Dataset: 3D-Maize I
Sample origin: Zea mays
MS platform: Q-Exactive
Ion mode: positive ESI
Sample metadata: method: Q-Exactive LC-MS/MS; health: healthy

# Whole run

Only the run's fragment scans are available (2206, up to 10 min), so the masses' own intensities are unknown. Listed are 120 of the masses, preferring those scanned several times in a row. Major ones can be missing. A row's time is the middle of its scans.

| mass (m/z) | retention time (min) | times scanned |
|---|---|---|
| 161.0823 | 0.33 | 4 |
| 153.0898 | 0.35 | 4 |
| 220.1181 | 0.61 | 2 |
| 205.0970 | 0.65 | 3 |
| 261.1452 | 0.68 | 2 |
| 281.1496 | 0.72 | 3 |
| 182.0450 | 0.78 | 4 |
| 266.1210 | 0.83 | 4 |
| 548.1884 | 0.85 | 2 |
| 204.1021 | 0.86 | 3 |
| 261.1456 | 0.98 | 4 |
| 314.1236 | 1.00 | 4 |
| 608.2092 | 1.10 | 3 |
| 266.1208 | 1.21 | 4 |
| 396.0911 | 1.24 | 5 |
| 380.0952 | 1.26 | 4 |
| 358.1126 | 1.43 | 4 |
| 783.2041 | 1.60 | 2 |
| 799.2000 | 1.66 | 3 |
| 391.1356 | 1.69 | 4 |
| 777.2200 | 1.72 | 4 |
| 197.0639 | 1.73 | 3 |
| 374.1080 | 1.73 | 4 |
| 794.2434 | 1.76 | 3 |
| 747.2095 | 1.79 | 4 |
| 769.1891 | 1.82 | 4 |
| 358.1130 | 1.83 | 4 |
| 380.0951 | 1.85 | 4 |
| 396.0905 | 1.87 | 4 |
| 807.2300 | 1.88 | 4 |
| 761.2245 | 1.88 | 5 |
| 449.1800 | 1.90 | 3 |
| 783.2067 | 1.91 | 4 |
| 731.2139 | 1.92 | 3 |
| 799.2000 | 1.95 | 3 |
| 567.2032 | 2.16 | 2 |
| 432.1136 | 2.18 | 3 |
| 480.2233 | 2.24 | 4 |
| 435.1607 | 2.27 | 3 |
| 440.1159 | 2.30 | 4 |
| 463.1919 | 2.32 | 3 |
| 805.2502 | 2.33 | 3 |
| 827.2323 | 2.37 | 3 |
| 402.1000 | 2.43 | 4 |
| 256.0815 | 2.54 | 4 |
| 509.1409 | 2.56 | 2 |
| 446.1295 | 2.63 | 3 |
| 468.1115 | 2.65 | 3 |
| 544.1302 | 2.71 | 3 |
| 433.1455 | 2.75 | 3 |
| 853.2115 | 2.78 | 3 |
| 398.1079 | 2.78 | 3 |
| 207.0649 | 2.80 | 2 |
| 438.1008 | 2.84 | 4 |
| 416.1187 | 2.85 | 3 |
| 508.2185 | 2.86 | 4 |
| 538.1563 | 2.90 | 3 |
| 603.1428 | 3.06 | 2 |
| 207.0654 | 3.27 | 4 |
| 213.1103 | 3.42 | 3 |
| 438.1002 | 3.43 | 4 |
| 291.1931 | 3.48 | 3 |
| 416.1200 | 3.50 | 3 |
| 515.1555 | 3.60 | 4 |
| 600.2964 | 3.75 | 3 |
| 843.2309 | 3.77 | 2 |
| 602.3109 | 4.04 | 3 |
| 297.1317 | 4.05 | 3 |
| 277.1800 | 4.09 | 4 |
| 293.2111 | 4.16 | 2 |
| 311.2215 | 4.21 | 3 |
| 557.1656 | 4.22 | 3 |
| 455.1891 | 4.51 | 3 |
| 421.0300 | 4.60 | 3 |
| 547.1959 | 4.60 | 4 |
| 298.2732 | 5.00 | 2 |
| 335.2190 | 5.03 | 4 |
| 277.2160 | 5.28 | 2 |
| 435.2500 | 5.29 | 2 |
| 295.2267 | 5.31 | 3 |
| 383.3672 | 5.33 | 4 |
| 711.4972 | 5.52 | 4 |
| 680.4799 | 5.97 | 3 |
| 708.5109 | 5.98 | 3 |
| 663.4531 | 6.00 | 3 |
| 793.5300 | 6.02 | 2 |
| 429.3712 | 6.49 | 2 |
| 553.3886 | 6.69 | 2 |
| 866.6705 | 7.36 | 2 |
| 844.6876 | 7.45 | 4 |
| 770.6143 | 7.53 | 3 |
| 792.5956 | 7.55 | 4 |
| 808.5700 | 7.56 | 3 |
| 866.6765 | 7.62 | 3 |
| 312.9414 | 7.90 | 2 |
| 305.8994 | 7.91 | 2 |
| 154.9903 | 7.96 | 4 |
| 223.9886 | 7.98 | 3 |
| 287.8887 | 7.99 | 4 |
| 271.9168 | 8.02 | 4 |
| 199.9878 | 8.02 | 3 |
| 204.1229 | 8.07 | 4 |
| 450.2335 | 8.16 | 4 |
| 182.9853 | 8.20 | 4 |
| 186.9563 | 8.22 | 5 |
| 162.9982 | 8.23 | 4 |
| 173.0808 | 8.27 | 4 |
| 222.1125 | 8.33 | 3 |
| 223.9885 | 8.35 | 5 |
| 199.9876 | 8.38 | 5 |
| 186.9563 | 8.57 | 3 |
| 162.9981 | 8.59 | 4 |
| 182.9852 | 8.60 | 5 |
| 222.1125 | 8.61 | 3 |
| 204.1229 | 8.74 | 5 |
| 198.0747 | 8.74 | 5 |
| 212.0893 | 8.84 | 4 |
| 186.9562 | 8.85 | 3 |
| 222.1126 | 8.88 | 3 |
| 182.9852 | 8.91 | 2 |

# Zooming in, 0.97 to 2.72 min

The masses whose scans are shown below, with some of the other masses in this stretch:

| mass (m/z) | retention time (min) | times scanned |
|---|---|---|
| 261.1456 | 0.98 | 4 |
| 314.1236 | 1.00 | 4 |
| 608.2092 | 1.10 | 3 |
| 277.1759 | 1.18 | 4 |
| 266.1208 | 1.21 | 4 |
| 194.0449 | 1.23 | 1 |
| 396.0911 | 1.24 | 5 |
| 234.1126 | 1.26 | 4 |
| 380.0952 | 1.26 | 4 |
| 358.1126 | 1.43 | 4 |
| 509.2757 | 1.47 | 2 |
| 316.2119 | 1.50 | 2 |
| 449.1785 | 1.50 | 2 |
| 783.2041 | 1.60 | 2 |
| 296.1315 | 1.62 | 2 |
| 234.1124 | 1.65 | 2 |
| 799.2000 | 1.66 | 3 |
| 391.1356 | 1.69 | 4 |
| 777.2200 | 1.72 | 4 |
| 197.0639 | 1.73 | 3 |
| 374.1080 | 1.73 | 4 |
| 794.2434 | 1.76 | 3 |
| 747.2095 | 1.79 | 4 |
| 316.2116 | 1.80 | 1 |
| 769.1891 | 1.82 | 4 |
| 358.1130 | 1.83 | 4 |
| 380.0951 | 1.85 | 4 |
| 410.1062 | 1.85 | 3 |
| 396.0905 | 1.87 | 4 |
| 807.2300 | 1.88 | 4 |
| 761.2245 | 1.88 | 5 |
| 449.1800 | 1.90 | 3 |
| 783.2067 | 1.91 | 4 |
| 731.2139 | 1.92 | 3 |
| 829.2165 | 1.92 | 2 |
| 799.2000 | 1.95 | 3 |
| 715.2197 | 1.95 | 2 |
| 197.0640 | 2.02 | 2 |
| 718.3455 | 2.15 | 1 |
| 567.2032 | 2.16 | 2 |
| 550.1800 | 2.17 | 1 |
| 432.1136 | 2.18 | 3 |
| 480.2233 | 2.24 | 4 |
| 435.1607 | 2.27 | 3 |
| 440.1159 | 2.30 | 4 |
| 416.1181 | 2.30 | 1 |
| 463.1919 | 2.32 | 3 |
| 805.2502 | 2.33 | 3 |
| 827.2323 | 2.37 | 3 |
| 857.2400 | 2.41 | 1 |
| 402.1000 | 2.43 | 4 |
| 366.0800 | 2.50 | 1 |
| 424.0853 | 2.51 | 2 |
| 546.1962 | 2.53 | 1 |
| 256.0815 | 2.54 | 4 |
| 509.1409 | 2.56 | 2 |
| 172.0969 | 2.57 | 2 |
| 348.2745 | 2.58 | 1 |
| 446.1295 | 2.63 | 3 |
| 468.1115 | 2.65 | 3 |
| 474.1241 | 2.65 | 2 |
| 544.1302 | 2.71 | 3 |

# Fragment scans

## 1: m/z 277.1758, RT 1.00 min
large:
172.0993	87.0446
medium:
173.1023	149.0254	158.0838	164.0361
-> Ion formula probably C12H25N2O5+.
Peak assignments:
172.0993 = C11H12N2+•
87.0446 = C4H7O2+ (loss of C8H18N2O3)

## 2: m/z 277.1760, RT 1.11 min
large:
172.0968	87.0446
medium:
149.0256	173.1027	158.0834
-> Ion formula probably C12H25N2O5+.
Peak assignments:
172.0968 = C8H14NO3+ (loss of C4H11NO2)
87.0446 = C4H7O2+ (loss of C8H18N2O3)

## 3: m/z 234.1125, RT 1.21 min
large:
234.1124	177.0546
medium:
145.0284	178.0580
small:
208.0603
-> Ion formula C13H16NO3+; adduct and structure open.
Peak assignments:
234.1124 = C13H16NO3+ (precursor)
177.0546 = C10H9O3+ (loss of C3H7N)
145.0284 = C9H5O2+ (loss of C4H11NO)

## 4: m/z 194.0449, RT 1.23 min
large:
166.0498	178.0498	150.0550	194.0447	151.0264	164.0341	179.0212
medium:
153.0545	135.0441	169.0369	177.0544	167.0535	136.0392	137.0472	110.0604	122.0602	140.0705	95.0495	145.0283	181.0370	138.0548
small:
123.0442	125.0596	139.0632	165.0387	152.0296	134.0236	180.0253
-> Ion formula C9H8NO4+; adduct and structure open.
Peak assignments:
194.0447 = C9H8NO4+ (precursor)
179.0212 = C8H5NO4+•
169.0369 = C7H7NO4+•
166.0498 = C8H8NO3+ (loss of CO)
164.0341 = C8H6NO3+ (loss of CH2O)
151.0264 = C7H5NO3+•
150.0550 = C8H8NO2+ (loss of CO2)
138.0548 = C7H8NO2+ (loss of C2O2)
136.0392 = C7H6NO2+ (loss of C2H2O2)
135.0441 = C8H7O2+ (loss of CHNO2)
123.0442 = C7H7O2+ (loss of C2HNO2)
122.0602 = C7H8NO+ (loss of C2O3)
110.0604 = C6H8NO+ (loss of C3O3)
95.0495 = C6H7O+ (loss of C3HNO3)

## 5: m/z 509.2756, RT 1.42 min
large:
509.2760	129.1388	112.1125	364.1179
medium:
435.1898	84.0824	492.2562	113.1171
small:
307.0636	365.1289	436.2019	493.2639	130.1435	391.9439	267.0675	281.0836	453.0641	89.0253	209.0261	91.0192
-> Likely formula C28H36N4O5 ([M+H]+, ion C28H37N4O5+).
Peak assignments:
509.2760 = C28H37N4O5+ (precursor)
129.1388 = C7H17N2+
112.1125 = C7H14N+

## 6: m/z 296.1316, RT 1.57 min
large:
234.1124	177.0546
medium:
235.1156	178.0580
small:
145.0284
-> Likely formula C15H22NO3S ([M]+, ion C15H22NO3S+).
Possible structures for C15H22NO3S [M]+ (probability):
COc1cc(C=CC(=O)NCCC[S+](C)C)ccc1O (in silico), p=23%
none of these, p=77%
Peak assignments:
234.1124 = C13H16NO3+ (loss of C2H6S)
177.0546 = C10H9O3+ (loss of C5H13NS)
145.0284 = C9H5O2+

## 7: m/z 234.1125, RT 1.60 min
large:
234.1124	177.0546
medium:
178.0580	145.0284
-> Ion formula C13H16NO3+; adduct and structure open.
Peak assignments:
234.1124 = C13H16NO3+ (precursor)
177.0546 = C10H9O3+ (loss of C3H7N)
145.0284 = C9H5O2+ (loss of C4H11NO)

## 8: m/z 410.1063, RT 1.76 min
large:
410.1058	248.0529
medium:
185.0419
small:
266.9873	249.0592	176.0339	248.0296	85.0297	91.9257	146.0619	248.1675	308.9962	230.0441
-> Ion formula C16H21NNaO10+; adduct and structure open. Possibly formed in the source.
Peak assignments:
410.1058 = C16H21NNaO10+ (precursor)
248.0529 = C10H11NNaO5+ (loss of C6H10O5)
185.0419 = C6H10NaO5+
85.0297 = C4H5O2+

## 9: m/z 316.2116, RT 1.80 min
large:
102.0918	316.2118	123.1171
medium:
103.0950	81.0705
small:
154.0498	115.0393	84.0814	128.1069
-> Likely formula C16H29NO5 ([M+H]+, ion C16H30NO5+). Class: Fatty Acyls.
Possible structures for C16H29NO5 [M+H]+ (probability):
COC(=O)CCC(=O)OCCN1C(C)(C)CC(O)CC1(C)C, p=11%
CC1(C)CC(OC(=O)CCCC(=O)O)CC(C)(C)N1CCO (in silico), p=3%
COC(=O)CCC(=O)OC1CC(C)(C)N(CCO)C(C)(C)C1 (in silico), p=3%
none of these, p=83%
Peak assignments:
316.2118 = C16H30NO5+ (precursor)
154.0498 = C7H8NO3+
123.1171 = C9H15+ (loss of C7H15NO5)
102.0918 = C5H12NO+
81.0705 = C6H9+

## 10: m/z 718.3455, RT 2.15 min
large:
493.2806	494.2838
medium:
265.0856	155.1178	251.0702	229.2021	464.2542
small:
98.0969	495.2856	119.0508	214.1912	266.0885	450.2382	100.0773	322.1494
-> Unassigned.

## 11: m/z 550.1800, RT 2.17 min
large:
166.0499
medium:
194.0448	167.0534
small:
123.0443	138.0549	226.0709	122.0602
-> Ion formula probably C22H32NO15+. A better scan would help confirm this.
Peak assignments:
194.0448 = C9H8NO4+
166.0499 = C8H8NO3+

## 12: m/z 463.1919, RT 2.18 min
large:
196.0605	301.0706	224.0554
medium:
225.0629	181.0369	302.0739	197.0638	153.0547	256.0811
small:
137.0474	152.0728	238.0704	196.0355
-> Likely formula C19H27NO11 ([M+NH4]+, ion C19H31N2O11+).
Peak assignments:
301.0706 = C16H13O6+
256.0811 = C11H14NO6+
225.0629 = C10H11NO5+•
224.0554 = C10H10NO5+
196.0605 = C9H10NO4+
181.0369 = C8H7NO4+•
153.0547 = C8H9O3+

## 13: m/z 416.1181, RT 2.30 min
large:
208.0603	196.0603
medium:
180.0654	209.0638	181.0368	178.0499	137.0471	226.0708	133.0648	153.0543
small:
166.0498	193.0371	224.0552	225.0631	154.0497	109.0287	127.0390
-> Ion formula probably C17H22NO11+.
Peak assignments:
226.0708 = C10H12NO5+ (loss of C7H10O6)
224.0552 = C10H10NO5+ (loss of C7H12O6)
208.0603 = C10H10NO4+
196.0603 = C9H10NO4+
181.0368 = C8H7NO4+•
180.0654 = C9H10NO3+
178.0499 = C9H8NO3+
166.0498 = C8H8NO3+
153.0543 = C8H9O3+
133.0648 = C9H9O+

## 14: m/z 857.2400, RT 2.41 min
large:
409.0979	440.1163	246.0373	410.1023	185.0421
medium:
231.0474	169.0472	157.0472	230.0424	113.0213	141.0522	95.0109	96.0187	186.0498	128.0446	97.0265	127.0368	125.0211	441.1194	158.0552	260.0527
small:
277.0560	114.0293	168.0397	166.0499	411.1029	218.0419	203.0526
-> Ion formula probably C34H46N2NaO22+.
Peak assignments:
277.0560 = C10H13O9+
260.0527 = C11H11NNaO5+
246.0373 = C10H9NNaO5+
230.0424 = C10H9NNaO4+
157.0472 = C5H10NaO4+
141.0522 = C5H10NaO3+
127.0368 = C4H8NaO3+
125.0211 = C4H6NaO3+
113.0213 = C3H6NaO3+
97.0265 = C3H6NaO2+
95.0109 = C3H4NaO2+

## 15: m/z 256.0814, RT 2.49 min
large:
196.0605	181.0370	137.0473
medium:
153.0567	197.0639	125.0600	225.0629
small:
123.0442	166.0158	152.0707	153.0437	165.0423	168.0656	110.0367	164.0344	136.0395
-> Likely formula C11H13NO6 ([M+H]+, ion C11H14NO6+).
Peak assignments:
196.0605 = C9H10NO4+ (loss of C2H4O2)
181.0370 = C8H7NO4+•
152.0707 = C8H10NO2+ (loss of C3H4O4)
137.0473 = C7H7NO2+•
125.0600 = C7H9O2+ (loss of C4H5NO4)
123.0442 = C7H7O2+ (loss of C4H7NO4)

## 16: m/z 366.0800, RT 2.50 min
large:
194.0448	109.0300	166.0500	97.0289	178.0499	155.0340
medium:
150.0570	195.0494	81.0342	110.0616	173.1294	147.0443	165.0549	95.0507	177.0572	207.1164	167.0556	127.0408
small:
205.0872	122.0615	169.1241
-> By mass alone: 97.0289 C5H5O2+, 81.0342 C5H5O+. Tentative formulas, best first: C17H17FNO5S+ 0.18.

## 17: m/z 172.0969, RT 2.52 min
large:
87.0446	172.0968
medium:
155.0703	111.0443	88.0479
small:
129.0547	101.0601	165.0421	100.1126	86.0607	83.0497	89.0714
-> Ion formula C8H14NO3+; adduct and structure open.
Peak assignments:
172.0968 = C8H14NO3+ (precursor)
155.0703 = C8H11O3+ (loss of NH3)
129.0547 = C6H9O3+ (loss of C2H5N)
111.0443 = C6H7O2+ (loss of C2H7NO)
101.0601 = C5H9O2+ (loss of C3H5NO)
87.0446 = C4H7O2+ (loss of C4H7NO)

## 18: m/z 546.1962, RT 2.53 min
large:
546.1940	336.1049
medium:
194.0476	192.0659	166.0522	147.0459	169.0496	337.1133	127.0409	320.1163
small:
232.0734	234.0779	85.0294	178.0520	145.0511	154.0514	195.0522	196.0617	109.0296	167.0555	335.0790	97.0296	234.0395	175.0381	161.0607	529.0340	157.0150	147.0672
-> By mass alone: 109.0296 C6H5O2+, 97.0296 C5H5O2+, 85.0294 C4H5O2+.

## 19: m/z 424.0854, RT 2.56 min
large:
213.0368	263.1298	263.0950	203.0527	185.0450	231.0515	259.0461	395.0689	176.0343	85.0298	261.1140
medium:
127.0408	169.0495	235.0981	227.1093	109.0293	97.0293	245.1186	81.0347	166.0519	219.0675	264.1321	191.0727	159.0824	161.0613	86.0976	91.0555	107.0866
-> Likely formula C16H19NO11 ([M+Na]+, ion C16H19NNaO11+). Another ion of the same compound would help confirm this.
Peak assignments:
259.0461 = C10H11O8+ (loss of C6H8NNaO3)
235.0981 = C13H15O4+ (loss of C3H4NNaO7)
231.0515 = C9H11O7+ (loss of C7H8NNaO4)
213.0368 = C7H10NaO6+
203.0527 = C6H12NaO6+
185.0450 = C8H9O5+
176.0343 = C9H6NO3+
169.0495 = C8H9O4+
161.0613 = C10H9O2+
109.0293 = C6H5O2+
107.0866 = C8H11+
97.0293 = C5H5O2+
91.0555 = C7H7+
86.0976 = C5H12N+
81.0347 = C5H5O+

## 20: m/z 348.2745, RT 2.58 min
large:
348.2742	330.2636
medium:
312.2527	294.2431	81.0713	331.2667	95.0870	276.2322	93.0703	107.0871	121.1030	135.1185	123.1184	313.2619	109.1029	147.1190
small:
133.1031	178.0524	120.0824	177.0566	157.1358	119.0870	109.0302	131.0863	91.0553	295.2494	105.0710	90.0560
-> Ion formula C18H38NO5+; adduct and structure open. A better scan would help confirm this.

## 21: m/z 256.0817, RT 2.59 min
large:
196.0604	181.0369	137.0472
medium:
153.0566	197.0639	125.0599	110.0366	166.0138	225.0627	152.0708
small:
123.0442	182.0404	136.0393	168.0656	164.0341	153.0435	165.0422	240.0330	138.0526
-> Likely formula C11H13NO6 ([M+H]+, ion C11H14NO6+).
Peak assignments:
196.0604 = C9H10NO4+ (loss of C2H4O2)
181.0369 = C8H7NO4+•
166.0138 = C7H4NO4+ (loss of C4H10O2)
152.0708 = C8H10NO2+ (loss of C3H4O4)
137.0472 = C7H7NO2+•
136.0393 = C7H6NO2+ (loss of C4H8O4)
125.0599 = C7H9O2+ (loss of C4H5NO4)
123.0442 = C7H7O2+ (loss of C4H7NO4)

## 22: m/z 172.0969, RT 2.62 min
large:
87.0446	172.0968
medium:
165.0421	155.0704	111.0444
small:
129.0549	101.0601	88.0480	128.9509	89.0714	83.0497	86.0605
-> Ion formula C8H14NO3+; adduct and structure open.
Peak assignments:
172.0968 = C8H14NO3+ (precursor)
155.0704 = C8H11O3+ (loss of NH3)
129.0549 = C6H9O3+ (loss of C2H5N)
111.0444 = C6H7O2+ (loss of C2H7NO)
101.0601 = C5H9O2+ (loss of C3H5NO)
87.0446 = C4H7O2+ (loss of C4H7NO)

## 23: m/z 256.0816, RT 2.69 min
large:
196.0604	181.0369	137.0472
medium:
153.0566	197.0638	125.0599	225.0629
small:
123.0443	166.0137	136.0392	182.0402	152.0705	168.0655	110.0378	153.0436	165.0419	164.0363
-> Likely formula C11H13NO6 ([M+H]+, ion C11H14NO6+).
Peak assignments:
196.0604 = C9H10NO4+ (loss of C2H4O2)
181.0369 = C8H7NO4+•
166.0137 = C7H4NO4+ (loss of C4H10O2)
137.0472 = C7H7NO2+•
136.0392 = C7H6NO2+ (loss of C4H8O4)
125.0599 = C7H9O2+ (loss of C4H5NO4)
123.0443 = C7H7O2+ (loss of C4H7NO4)

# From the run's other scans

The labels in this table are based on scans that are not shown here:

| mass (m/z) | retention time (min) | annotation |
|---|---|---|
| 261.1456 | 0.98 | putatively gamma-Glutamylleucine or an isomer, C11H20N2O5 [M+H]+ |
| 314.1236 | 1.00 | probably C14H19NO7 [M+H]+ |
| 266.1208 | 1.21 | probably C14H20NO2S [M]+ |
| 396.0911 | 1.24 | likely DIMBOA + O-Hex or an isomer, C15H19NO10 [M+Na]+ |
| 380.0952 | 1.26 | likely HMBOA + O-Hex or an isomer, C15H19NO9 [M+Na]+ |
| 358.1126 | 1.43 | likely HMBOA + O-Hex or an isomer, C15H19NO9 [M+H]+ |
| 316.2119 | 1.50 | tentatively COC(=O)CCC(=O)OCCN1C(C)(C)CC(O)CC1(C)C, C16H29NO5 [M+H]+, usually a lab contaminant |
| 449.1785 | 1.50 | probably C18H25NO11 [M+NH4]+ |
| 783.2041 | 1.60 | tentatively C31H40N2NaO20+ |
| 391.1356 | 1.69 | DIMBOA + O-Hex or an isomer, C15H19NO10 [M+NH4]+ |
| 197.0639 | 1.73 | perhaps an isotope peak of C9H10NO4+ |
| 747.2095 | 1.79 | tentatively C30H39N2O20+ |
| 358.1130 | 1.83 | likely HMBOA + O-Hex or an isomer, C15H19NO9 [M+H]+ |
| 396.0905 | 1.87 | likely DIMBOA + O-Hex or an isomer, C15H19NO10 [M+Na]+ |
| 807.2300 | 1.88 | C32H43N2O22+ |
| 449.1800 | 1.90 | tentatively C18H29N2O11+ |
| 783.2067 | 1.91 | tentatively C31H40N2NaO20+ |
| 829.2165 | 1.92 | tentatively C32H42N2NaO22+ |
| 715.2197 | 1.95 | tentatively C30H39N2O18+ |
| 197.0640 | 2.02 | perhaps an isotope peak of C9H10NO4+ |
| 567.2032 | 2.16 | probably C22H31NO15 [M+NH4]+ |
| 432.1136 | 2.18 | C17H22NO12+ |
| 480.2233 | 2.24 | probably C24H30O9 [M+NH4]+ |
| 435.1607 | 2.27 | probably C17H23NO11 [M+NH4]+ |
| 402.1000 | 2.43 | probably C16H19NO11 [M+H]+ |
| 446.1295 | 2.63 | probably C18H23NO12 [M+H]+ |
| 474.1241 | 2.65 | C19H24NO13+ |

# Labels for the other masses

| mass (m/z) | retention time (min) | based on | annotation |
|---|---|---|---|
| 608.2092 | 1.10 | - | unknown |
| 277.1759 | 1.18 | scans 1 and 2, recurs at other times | tentatively C12H25N2O5+ (perhaps background, or a peak's tail) |
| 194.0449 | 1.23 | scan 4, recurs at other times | C9H8NO4+ (perhaps background, or a peak's tail) |
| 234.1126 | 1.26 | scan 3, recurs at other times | C13H16NO3+ (perhaps background, or a peak's tail) |
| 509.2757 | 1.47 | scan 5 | probably C28H36N4O5 [M+H]+ |
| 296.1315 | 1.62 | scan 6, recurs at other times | probably C15H22NO3S [M]+ (perhaps background, or a peak's tail) |
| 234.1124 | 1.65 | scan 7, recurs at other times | C13H16NO3+ (perhaps background, or a peak's tail) |
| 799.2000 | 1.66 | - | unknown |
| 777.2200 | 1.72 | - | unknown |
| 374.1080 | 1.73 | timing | probably [M+H]+ of the molecule that gives 391.1356 (DIMBOA + O-Hex or an isomer) |
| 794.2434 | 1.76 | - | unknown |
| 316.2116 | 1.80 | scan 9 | probably C16H29NO5 [M+H]+ |
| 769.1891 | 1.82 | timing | probably [2M+Na]+ of the molecule that gives 396.0905 (likely DIMBOA + O-Hex or an isomer) |
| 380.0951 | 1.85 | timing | probably [M+Na]+ of the molecule that gives 358.1130 (likely HMBOA + O-Hex or an isomer) |
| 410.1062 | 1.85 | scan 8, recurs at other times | C16H21NNaO10+ (perhaps background, or a peak's tail) |
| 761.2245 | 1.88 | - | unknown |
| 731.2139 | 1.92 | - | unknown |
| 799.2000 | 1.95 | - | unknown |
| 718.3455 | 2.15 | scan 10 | unknown |
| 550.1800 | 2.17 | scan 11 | tentatively C22H32NO15+ |
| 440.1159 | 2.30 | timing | probably [M+Na]+ of the molecule that gives 435.1607 (C17H23NO11) |
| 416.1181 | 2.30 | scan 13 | tentatively C17H22NO11+ |
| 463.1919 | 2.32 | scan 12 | probably C19H27NO11 [M+NH4]+ |
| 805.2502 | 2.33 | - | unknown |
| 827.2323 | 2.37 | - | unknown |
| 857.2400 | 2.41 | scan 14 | tentatively C34H46N2NaO22+ |
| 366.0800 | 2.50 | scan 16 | unknown |
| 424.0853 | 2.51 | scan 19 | probably C16H19NO11 [M+Na]+ |
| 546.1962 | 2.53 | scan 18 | unknown |
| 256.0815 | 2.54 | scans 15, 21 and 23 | probably C11H13NO6 [M+H]+ |
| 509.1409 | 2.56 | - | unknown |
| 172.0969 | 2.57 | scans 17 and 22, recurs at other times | C8H14NO3+ (perhaps background, or a peak's tail) |
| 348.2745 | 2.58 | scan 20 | probably C18H38NO5+ |
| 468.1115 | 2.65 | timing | probably [M+Na]+ of the molecule that gives 446.1295 (C18H23NO12) |
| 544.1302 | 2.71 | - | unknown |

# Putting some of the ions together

- At 1.69 min, 2 masses probably come from one molecule, DIMBOA + O-Hex or an isomer (C15H19NO10): 391.1356 [M+NH4]+ and 374.1080 [M+H]+.
- At 1.83 min, 2 masses probably come from one molecule, likely HMBOA + O-Hex or an isomer (C15H19NO9): 358.1130 [M+H]+ and 380.0951 [M+Na]+.
- At 1.87 min, 2 masses probably come from one molecule, likely DIMBOA + O-Hex or an isomer (C15H19NO10): 396.0905 [M+Na]+ and 769.1891 [2M+Na]+.
- At 2.27 min, 2 masses probably come from one molecule, C17H23NO11: 435.1607 [M+NH4]+ and 440.1159 [M+Na]+.
- At 2.63 min, 2 masses probably come from one molecule, C18H23NO12: 446.1295 [M+H]+ and 468.1115 [M+Na]+.